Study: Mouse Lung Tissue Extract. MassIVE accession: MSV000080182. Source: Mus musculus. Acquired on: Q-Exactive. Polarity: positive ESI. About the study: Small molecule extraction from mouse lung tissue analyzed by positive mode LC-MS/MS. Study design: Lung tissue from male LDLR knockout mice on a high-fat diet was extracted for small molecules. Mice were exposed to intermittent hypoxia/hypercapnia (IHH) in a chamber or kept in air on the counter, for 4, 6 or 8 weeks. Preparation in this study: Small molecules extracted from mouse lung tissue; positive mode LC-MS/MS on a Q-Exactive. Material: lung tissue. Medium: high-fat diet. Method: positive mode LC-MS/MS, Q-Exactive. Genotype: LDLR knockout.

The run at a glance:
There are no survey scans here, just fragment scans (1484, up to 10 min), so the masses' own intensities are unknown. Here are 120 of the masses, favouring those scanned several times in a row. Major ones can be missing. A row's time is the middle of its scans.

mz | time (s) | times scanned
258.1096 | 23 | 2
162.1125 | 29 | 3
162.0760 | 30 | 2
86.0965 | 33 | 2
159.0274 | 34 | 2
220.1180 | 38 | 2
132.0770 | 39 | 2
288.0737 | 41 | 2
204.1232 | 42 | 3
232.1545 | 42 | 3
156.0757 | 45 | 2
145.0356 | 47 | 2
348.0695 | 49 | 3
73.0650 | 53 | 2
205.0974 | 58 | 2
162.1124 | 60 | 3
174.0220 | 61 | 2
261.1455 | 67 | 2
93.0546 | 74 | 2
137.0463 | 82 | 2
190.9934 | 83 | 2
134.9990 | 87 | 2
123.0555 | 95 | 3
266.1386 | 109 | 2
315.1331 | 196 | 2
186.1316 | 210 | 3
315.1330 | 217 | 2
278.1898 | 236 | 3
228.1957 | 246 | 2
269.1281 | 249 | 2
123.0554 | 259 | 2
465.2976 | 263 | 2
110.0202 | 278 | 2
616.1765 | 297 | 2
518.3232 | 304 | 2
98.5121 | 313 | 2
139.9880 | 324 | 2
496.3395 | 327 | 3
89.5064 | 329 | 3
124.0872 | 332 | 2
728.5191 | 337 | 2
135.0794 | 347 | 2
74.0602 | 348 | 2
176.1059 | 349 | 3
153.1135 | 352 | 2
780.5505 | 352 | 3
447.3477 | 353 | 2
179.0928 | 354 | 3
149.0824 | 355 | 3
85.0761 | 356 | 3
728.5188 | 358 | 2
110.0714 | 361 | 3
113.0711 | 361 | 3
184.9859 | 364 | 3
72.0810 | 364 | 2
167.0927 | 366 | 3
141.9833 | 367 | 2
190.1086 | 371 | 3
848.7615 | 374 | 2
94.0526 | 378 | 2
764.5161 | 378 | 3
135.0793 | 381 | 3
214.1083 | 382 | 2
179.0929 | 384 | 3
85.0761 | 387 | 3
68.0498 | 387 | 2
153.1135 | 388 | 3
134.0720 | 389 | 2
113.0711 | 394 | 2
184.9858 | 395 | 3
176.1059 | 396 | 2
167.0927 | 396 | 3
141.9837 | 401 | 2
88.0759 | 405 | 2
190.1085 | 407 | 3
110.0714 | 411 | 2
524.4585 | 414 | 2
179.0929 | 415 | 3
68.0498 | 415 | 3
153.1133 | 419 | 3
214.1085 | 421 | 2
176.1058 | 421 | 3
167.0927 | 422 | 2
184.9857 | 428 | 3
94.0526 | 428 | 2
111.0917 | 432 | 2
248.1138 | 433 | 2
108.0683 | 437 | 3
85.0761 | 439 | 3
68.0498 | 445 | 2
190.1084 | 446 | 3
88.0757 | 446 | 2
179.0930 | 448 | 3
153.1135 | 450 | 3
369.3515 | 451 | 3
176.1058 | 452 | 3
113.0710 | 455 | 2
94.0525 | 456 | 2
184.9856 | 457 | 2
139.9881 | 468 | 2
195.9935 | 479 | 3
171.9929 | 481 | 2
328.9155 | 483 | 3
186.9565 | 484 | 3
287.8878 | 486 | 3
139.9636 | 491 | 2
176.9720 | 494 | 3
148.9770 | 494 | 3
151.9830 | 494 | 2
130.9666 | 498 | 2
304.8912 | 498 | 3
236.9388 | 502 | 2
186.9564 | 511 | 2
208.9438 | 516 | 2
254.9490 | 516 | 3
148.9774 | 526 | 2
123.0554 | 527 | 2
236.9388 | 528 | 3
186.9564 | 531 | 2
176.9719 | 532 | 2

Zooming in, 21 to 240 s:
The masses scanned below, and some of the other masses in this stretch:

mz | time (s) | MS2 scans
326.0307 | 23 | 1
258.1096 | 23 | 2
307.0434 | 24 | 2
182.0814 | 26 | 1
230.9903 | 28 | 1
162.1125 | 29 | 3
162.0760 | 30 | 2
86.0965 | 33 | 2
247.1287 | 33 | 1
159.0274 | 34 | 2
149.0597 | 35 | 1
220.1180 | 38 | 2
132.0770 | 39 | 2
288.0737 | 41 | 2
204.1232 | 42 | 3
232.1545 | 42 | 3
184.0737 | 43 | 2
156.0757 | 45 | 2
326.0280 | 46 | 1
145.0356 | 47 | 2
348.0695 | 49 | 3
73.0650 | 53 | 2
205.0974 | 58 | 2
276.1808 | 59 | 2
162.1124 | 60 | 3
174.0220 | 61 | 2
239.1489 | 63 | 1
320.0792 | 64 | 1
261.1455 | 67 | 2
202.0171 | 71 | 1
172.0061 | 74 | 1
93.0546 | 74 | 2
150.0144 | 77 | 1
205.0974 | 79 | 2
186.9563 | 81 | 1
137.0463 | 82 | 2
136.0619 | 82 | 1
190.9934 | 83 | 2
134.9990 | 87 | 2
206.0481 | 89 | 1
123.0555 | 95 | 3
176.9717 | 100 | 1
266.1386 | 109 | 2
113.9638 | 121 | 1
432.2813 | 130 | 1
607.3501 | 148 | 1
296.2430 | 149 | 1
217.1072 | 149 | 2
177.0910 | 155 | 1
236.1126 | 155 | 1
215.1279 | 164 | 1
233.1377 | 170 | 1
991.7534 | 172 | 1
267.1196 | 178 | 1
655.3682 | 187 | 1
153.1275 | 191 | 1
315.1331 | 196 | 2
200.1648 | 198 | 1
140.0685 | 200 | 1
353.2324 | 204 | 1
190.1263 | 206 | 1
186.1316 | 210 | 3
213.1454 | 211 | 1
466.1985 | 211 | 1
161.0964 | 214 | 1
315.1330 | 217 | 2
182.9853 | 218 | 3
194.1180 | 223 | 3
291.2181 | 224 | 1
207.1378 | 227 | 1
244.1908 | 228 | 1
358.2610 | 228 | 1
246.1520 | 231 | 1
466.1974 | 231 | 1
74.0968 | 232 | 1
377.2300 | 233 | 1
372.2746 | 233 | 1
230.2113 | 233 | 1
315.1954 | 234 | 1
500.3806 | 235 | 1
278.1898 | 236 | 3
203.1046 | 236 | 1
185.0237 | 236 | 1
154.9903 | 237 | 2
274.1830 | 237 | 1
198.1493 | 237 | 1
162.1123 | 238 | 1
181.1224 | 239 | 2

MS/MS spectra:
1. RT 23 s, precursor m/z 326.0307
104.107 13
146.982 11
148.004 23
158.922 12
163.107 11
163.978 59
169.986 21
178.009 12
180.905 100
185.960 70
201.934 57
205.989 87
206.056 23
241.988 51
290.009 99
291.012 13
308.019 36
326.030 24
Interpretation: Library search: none. Formula: undetermined. Precursor loses H2O to 308.019, 2 H2O to 290.009, C6H10O5 to 163.978. Fragments with one fitting formula: 104.107 C5H14NO+.

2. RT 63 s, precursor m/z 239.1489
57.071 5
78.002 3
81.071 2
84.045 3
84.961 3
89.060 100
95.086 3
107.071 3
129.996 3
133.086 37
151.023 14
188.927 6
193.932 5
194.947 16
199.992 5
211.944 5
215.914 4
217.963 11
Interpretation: [M+H]+ of C10H22O6; a weak lead is pentaethylene glycol, OCCOCCOCCOCCOCCO or something close to it.
Peak assignments:
  m/z 57.071 C4H9+
  m/z 89.060 C4H9O2+
  m/z 133.086 C6H13O3+
Ranked candidates for C10H22O6 [M+H]+:
  44% pentaethylene glycol, OCCOCCOCCOCCOCCO
  56% none of these

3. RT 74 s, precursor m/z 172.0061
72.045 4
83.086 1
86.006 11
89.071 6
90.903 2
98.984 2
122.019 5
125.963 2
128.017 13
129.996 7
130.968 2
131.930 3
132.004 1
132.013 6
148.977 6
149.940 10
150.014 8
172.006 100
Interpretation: Ion C6H6NO3S+, likely [M+H]+ of C6H5NO3S; structure open.

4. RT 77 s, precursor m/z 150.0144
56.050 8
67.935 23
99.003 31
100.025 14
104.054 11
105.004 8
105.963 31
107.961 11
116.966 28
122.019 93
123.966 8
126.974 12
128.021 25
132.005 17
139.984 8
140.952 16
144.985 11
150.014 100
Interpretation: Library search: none. Formula: undetermined. Precursor loses CO to 122.019.

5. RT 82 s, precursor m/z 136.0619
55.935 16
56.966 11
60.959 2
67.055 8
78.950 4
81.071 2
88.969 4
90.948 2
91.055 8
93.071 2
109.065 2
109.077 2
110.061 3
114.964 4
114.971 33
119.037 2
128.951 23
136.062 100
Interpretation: Tentative composition C5H6N5+.

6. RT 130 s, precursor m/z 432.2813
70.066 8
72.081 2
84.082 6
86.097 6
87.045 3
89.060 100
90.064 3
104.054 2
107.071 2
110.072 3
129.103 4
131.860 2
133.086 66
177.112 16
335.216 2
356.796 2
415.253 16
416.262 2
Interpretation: [M+NH4]+ of C18H38O10, probably Nonaethylene glycol, OCCOCCOCCOCCOCCOCCOCCOCCOCCO. Class: Organooxygen compounds.
Peak assignments:
  m/z 89.060 C4H9O2+ (*CCOCCO)
  m/z 133.086 C6H13O3+ (*CCOCCOCCO)
  m/z 177.112 C8H17O4+ (*CCOCCOCCOCCO)
  m/z 415.253 C18H39O10+
Ranked candidates for C18H38O10 [M+NH4]+:
  86% Nonaethylene glycol, OCCOCCOCCOCCOCCOCCOCCOCCOCCO
  14% none of these

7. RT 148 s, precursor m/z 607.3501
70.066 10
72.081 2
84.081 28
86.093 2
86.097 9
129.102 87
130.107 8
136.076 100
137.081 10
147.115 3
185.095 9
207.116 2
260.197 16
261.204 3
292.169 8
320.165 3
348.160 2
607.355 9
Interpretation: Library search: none. Formula: undetermined. Fragments with one fitting formula: 136.076 C8H10NO+, 86.097 C5H12N+, 84.081 C5H10N+, 70.066 C4H8N+.

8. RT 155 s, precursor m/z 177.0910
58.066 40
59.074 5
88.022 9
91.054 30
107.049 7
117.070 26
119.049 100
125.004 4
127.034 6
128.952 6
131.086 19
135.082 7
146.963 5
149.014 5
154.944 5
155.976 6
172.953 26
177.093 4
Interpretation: The ion is C11H13O2+. A better scan would help confirm this.
Peak assignments:
  m/z 91.054 C7H7+
  m/z 107.049 C7H7O+
  m/z 117.070 C9H9+
  m/z 119.049 C8H7O+
  m/z 131.086 C10H11+

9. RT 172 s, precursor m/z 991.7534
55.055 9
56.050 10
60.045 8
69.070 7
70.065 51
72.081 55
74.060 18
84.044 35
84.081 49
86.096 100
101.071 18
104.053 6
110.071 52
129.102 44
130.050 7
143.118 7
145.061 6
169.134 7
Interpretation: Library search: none. Formula: undetermined. Fragments with one fitting formula: 145.061 C5H9N2O3+, 130.050 C5H8NO3+, 101.071 C4H9N2O+, 86.096 C5H12N+, 84.081 C5H10N+, 84.044 C4H6NO+, 74.060 C3H8NO+, 72.081 C4H10N+, 70.065 C4H8N+, 69.070 C5H9+, 60.045 C2H6NO+, 56.050 C3H6N+, 55.055 C4H7+.

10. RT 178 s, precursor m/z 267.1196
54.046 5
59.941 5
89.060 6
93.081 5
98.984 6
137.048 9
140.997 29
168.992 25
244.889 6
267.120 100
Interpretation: Tentative composition C12H20NaO5+. Another ion of the same compound would help confirm this.

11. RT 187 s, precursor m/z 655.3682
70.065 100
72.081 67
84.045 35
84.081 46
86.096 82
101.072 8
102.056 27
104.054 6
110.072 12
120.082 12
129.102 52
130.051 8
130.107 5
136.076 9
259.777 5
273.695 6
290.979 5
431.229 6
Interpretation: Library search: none. Formula: undetermined. Fragments with one fitting formula: 136.076 C8H10NO+, 101.072 C4H9N2O+, 86.096 C5H12N+, 84.081 C5H10N+, 84.045 C4H6NO+, 72.081 C4H10N+, 70.065 C4H8N+.

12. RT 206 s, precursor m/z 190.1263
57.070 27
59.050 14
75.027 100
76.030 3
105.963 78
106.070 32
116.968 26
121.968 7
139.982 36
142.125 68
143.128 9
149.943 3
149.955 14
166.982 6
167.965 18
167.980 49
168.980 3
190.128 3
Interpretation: Tentative composition C9H20NOS+. This spectrum alone may not be enough to confirm it.

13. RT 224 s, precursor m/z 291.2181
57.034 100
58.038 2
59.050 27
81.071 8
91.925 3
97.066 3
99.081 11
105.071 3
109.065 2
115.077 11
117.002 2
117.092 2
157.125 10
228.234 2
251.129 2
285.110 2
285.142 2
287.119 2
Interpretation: [M+H]+ of C15H30O5; a weak lead is C=CCOCC(C)OCC(C)OCC(C)OCC(C)O or something close to it.
Peak assignments:
  m/z 57.034 C3H5O+
  m/z 59.050 C3H7O+
  m/z 81.071 C6H9+
  m/z 99.081 C6H11O+
Ranked candidates for C15H30O5 [M+H]+:
  40% C=CCOCC(C)OCC(C)OCC(C)OCC(C)O
  18% 2-[2-[2-(2-prop-2-enoxypropoxy)propoxy]propoxy]propan-1-ol, C=CCOC(C)COC(C)COC(C)COC(C)CO
  42% none of these

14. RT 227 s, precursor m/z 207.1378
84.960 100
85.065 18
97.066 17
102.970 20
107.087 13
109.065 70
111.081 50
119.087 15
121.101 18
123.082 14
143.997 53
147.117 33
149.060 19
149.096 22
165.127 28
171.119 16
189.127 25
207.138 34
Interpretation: Ion C13H19O2+, likely [M+H]+ of C13H18O2; structure open.
Peak assignments:
  m/z 85.065 C5H9O+
  m/z 97.066 C6H9O+
  m/z 107.087 C8H11+
  m/z 109.065 C7H9O+
  m/z 111.081 C7H11O+
  m/z 121.101 C9H13+
  m/z 147.117 C11H15+
  m/z 149.060 C9H9O2+
  m/z 149.096 C10H13O+
  m/z 165.127 C11H17O+
  m/z 189.127 C13H17O+
  m/z 207.138 precursor

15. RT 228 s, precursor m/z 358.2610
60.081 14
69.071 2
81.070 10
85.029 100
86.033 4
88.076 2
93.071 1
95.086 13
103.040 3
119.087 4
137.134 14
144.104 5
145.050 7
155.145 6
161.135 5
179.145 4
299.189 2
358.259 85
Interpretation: Ion C19H36NO5+, likely [M+H]+ of C19H35NO5; structure open. A better scan would help confirm this.
Peak assignments:
  m/z 60.081 C3H10N+
  m/z 81.070 C6H9+
  m/z 85.029 C4H5O2+
  m/z 95.086 C7H11+
  m/z 145.050 C6H9O4+
  m/z 358.259 precursor

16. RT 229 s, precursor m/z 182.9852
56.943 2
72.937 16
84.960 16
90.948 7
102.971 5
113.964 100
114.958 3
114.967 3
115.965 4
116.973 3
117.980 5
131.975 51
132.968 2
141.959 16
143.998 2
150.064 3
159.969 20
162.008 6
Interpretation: Likely inorganic or metal-containing ion.

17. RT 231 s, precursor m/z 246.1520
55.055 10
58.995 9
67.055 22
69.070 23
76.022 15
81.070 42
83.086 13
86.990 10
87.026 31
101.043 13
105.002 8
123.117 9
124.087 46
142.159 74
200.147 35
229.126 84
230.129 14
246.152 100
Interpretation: [M+H]+ of C12H23NO2S; best candidate, uncertain: 2-octyl-1,3-thiazolidine-4-carboxylic acid, CCCCCCCCC1NC(C(=O)O)CS1. Class: Carboxylic acids and derivatives.
Peak assignments:
  m/z 55.055 C4H7+
  m/z 58.995 C2H3S+
  m/z 67.055 C5H7+
  m/z 69.070 C5H9+
  m/z 76.022 C2H6NS+
  m/z 81.070 C6H9+
  m/z 83.086 C6H11+
  m/z 86.990 C3H3OS+
  m/z 87.026 C4H7S+
  m/z 101.043 C5H9S+
  m/z 105.002 C3H5O2S+
  m/z 123.117 C9H15+
  m/z 142.159 C9H20N+
  m/z 200.147 C11H22NS+
  m/z 229.126 C12H21O2S+
  m/z 246.152 precursor
Ranked candidates for C12H23NO2S [M+H]+:
  69% 2-octyl-1,3-thiazolidine-4-carboxylic acid, CCCCCCCCC1NC(C(=O)O)CS1
  31% none of these

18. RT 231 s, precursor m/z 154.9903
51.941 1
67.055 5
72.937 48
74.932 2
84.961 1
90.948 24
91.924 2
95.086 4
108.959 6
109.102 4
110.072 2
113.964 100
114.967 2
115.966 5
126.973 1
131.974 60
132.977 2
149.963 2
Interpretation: Likely inorganic or metal-containing ion.

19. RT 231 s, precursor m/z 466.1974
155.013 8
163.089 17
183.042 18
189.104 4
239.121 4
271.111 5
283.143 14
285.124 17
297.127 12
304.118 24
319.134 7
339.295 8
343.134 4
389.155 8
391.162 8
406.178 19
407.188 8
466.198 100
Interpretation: Tentative composition C25H28N3O6+. Class: Tetrapyrroles and derivatives. A better scan would help confirm this.
Peak assignments:
  m/z 271.111 C20H15O+
  m/z 283.143 C17H19N2O2+
  m/z 285.124 C16H17N2O3+
  m/z 297.127 C22H17O+
  m/z 304.118 C16H18NO5+
  m/z 319.134 C21H19O3+
  m/z 343.134 C23H19O3+
  m/z 466.198 precursor
Ranked candidates for C25H27N3O6 [M+H]+:
  22% C=CC1=C(C)C(=Cc2[nH]c(C=C3NC(=O)C(C)=C3CCC(=O)O)c(CCC(=O)O)c2C)NC1=O
  21% Uroerythrin, C=CC1=C(C)C(=O)N=C1C=c1[nH]c(=Cc2[nH]c(O)c(C)c2CCC(=O)O)c(CCC(=O)O)c1C
  57% none of these

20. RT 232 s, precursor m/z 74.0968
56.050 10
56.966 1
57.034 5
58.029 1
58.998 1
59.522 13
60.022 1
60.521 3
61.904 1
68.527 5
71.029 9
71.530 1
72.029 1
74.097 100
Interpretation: Tentative composition C4H12N+.

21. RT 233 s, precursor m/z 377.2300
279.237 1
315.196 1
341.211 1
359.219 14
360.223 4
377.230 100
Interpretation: [M+Na]+ of C20H34O5; best candidate, uncertain: dinoprost, CCCCCC(O)C=CC1C(O)CC(O)C1CC=CCCCC(=O)O. Class: Fatty Acyls.
Peak assignments:
  m/z 359.219 C20H32NaO4+
  m/z 377.230 precursor
Ranked candidates for C20H34O5 [M+Na]+:
  68% dinoprost, CCCCCC(O)C=CC1C(O)CC(O)C1CC=CCCCC(=O)O
  5% 5-F2c-IsoP, CCCCCC=CCC1C(O)CC(O)C1C=CC(O)CCCC(=O)O
  4% CCCCCC1C(=O)CC(O)C1C=CC(O)CCCCCCC(=O)O
  4% CCC(O)C=CC1C(O)CC(O)C1CC=CCCCCCCC(=O)O
  19% none of these

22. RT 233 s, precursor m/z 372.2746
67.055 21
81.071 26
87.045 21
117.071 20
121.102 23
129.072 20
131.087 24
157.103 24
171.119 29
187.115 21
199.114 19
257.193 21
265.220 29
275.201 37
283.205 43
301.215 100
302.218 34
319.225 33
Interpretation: Appears at about the same time as scan 21, and the two masses fit one molecule, C20H34O5, as [M+Na]+ there and [M+NH4]+ here. The ion is then C20H38NO5+.

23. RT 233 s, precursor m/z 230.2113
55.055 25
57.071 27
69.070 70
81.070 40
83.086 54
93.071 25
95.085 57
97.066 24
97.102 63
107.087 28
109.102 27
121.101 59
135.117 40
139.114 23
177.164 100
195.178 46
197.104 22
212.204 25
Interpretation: Ion C13H28NO2+, likely [M+H]+ of C13H27NO2; structure open. Class: Fatty Acyls.
Peak assignments:
  m/z 55.055 C4H7+
  m/z 57.071 C4H9+
  m/z 69.070 C5H9+
  m/z 81.070 C6H9+
  m/z 83.086 C6H11+
  m/z 93.071 C7H9+
  m/z 95.085 C7H11+
  m/z 97.102 C7H13+
  m/z 121.101 C9H13+
  m/z 135.117 C10H15+
  m/z 177.164 C13H21+
Ranked candidates for C13H27NO2 [M+H]+:
  7% NC(=O)CCCCCCCCCCCCO (in silico)
  5% 13-amino-tridecanoic acid, NCCCCCCCCCCCCC(=O)O
  5% 12-aminotridecanoic acid, CC(N)CCCCCCCCCCC(=O)O
  83% none of these

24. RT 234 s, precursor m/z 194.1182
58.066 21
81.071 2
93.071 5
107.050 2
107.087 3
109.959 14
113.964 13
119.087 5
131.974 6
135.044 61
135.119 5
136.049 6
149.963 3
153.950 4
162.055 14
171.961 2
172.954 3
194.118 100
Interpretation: Tentative composition C11H16NO2+.
Peak assignments:
  m/z 58.066 C3H8N+
  m/z 93.071 C7H9+
  m/z 107.087 C8H11+
  m/z 135.044 C8H7O2+
  m/z 194.118 precursor
Ranked candidates for C11H16NO2 [M]+:
  26% (4-carboxyphenyl)methyl-trimethylazanium, C[N+](C)(C)Cc1ccc(C(=O)O)cc1
  3% (3-carboxyphenyl)methyl-trimethylazanium, C[N+](C)(C)Cc1cccc(C(=O)O)c1
  71% none of these

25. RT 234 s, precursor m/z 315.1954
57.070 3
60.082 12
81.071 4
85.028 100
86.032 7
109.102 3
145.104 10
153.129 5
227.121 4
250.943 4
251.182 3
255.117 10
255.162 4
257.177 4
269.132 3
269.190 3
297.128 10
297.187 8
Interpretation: The ion is C20H27O3+. A better scan would help confirm this.
Peak assignments:
  m/z 81.071 C6H9+
  m/z 85.028 C4H5O2+
  m/z 297.187 C20H25O2+
Ranked candidates for C20H28O4 [M+H-H2O]+:
  16% CC(C)(O)c1ccc2c(c1)C(O)CC1C(C)(C(=O)O)CCCC21C
  3% CC(C)(O)c1ccc2c(c1)CCC1C(C)(C(=O)O)CCC(O)C21C
  81% none of these

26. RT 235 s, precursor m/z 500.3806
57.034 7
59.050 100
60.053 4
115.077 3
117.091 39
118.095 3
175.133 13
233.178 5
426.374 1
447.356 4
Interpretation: [M+NH4]+ of C24H50O9, probably PPG (8), CC(O)COC(C)COC(C)COC(C)COC(C)COC(C)COC(C)COC(C)CO. Class: Organooxygen compounds.
Peak assignments:
  m/z 57.034 C3H5O+
  m/z 59.050 C3H7O+
  m/z 117.091 C6H13O2+
  m/z 175.133 C9H19O3+
Ranked candidates for C24H50O9 [M+NH4]+:
  72% PPG (8), CC(O)COC(C)COC(C)COC(C)COC(C)COC(C)COC(C)COC(C)CO
  6% CC(O)COC(C)COC(C)COC(C)COCC(C)OCC(C)OCC(C)OCC(C)O
  22% none of these

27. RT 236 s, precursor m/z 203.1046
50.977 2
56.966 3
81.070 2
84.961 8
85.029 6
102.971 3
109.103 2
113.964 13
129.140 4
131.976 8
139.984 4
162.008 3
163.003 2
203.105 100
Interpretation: The ion is C11H16NaO2+. Another ion of the same compound would help confirm this.

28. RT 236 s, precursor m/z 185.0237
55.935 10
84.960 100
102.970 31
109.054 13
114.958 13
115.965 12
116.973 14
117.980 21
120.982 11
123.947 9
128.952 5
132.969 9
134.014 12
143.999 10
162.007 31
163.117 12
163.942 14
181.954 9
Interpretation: Likely inorganic or metal-containing ion.

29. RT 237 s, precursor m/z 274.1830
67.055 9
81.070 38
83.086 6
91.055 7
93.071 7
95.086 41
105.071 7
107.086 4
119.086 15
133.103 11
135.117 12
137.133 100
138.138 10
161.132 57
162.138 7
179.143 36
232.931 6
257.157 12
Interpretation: Tentative composition C14H28NO2S+.
Peak assignments:
  m/z 67.055 C5H7+
  m/z 81.070 C6H9+
  m/z 83.086 C6H11+
  m/z 91.055 C7H7+
  m/z 93.071 C7H9+
  m/z 95.086 C7H11+
  m/z 105.071 C8H9+
  m/z 107.086 C8H11+
  m/z 119.086 C9H11+
  m/z 135.117 C10H15+
  m/z 137.133 C10H17+
  m/z 161.132 C12H17+
  m/z 179.143 C12H19O+
  m/z 257.157 C14H25O2S+

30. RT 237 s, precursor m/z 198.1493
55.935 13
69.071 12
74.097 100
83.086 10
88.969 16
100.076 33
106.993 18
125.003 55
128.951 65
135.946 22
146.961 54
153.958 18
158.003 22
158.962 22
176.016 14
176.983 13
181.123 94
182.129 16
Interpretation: The ion is C11H20NO2+. Some main peaks are unassigned, so the spectrum may be mixed.

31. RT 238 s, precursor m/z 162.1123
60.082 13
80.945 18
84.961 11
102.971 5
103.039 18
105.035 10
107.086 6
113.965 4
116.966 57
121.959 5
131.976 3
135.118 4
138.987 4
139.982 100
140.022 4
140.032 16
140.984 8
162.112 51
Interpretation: The ion is C7H16NO3+. Some main peaks are unassigned, so the spectrum may be mixed.

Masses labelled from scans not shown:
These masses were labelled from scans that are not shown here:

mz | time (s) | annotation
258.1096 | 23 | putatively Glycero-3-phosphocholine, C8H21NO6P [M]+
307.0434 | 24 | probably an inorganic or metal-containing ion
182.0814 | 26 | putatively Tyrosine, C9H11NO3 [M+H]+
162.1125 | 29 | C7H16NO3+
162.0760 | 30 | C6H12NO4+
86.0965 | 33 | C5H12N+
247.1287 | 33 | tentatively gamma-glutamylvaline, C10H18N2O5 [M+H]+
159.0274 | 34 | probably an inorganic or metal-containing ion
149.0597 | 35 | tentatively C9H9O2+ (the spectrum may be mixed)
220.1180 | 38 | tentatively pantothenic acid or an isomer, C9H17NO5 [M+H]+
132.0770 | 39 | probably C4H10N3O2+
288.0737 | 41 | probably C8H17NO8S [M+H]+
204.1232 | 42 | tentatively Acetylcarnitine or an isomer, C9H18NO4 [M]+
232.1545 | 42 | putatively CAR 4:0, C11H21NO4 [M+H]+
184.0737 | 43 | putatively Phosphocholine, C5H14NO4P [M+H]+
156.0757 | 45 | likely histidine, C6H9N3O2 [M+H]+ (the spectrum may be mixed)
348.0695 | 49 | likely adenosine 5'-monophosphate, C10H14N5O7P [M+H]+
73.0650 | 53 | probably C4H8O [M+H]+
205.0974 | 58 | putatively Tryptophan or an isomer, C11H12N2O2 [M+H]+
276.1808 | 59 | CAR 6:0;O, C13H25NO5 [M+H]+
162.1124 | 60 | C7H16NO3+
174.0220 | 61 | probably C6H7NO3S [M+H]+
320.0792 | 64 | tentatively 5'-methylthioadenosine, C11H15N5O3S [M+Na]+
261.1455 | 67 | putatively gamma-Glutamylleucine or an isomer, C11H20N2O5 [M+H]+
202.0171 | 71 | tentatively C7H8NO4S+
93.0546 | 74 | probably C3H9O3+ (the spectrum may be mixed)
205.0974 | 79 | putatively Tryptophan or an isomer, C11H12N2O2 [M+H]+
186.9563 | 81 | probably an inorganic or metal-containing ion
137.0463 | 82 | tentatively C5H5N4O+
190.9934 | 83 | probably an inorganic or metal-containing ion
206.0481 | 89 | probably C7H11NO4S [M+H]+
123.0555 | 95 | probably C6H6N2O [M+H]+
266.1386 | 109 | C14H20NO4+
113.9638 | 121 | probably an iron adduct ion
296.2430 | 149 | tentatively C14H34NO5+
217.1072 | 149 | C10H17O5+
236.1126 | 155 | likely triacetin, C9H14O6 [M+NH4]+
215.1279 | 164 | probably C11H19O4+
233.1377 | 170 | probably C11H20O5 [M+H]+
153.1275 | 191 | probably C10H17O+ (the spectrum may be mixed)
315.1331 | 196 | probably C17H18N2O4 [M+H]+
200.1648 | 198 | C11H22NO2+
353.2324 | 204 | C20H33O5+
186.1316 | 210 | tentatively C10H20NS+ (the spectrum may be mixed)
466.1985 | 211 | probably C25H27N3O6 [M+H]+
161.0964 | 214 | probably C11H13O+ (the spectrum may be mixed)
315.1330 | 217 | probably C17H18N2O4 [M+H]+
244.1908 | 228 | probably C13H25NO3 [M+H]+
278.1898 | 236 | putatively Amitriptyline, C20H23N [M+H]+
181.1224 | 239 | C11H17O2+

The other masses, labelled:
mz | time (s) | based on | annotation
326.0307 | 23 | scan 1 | no label
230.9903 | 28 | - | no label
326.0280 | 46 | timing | probably [M+K]+ of the molecule that gives 288.0737 (C8H17NO8S)
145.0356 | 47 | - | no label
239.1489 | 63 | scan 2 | tentatively pentaethylene glycol or an isomer, C10H22O6 [M+H]+, usually a lab contaminant
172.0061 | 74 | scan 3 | probably C6H5NO3S [M+H]+
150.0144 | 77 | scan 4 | no label
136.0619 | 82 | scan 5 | tentatively C5H6N5+
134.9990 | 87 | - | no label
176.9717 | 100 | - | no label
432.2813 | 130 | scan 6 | likely Nonaethylene glycol, C18H38O10 [M+NH4]+, usually a lab contaminant
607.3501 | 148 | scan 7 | no label
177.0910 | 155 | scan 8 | probably C11H13O2+
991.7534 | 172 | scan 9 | no label
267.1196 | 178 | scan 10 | tentatively C12H20NaO5+
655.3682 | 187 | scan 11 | no label
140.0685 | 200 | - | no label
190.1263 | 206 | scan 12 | tentatively C9H20NOS+
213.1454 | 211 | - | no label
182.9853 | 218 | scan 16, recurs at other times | probably an inorganic or metal-containing ion (perhaps background, or a peak's tail)
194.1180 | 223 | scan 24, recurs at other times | tentatively C11H16NO2+ (perhaps background, or a peak's tail)
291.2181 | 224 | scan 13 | tentatively C=CCOCC(C)OCC(C)OCC(C)OCC(C)O or an isomer, C15H30O5 [M+H]+, usually a lab contaminant
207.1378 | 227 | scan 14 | probably C13H18O2 [M+H]+
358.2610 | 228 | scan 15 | probably C19H35NO5 [M+H]+
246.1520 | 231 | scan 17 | tentatively 2-octyl-1,3-thiazolidine-4-carboxylic acid, C12H23NO2S [M+H]+
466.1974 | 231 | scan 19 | tentatively C25H28N3O6+
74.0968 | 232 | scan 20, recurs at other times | tentatively C4H12N+ (perhaps background, or a peak's tail)
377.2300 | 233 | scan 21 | tentatively dinoprost, C20H34O5 [M+Na]+
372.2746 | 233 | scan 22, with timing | probably [M+NH4]+ of the molecule that gives 377.2300 (tentatively dinoprost)
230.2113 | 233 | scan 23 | probably C13H27NO2 [M+H]+
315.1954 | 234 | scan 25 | probably C20H27O3+
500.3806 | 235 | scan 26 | likely PPG (8), C24H50O9 [M+NH4]+, usually a lab contaminant
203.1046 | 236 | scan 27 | probably C11H16NaO2+
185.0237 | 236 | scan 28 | probably an inorganic or metal-containing ion
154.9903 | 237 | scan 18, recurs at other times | probably an inorganic or metal-containing ion (perhaps background, or a peak's tail)
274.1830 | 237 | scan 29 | tentatively C14H28NO2S+
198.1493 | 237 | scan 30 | probably C11H20NO2+ (the spectrum may be mixed)
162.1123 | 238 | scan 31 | probably C7H16NO3+ (the spectrum may be mixed)

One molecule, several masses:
- At 41 s, 2 masses probably come from one molecule, C8H17NO8S: 288.0737 [M+H]+ and 326.0280 [M+K]+.
- At 233 s, 2 masses probably come from one molecule, tentatively dinoprost (C20H34O5): 377.2300 [M+Na]+ and 372.2746 [M+NH4]+.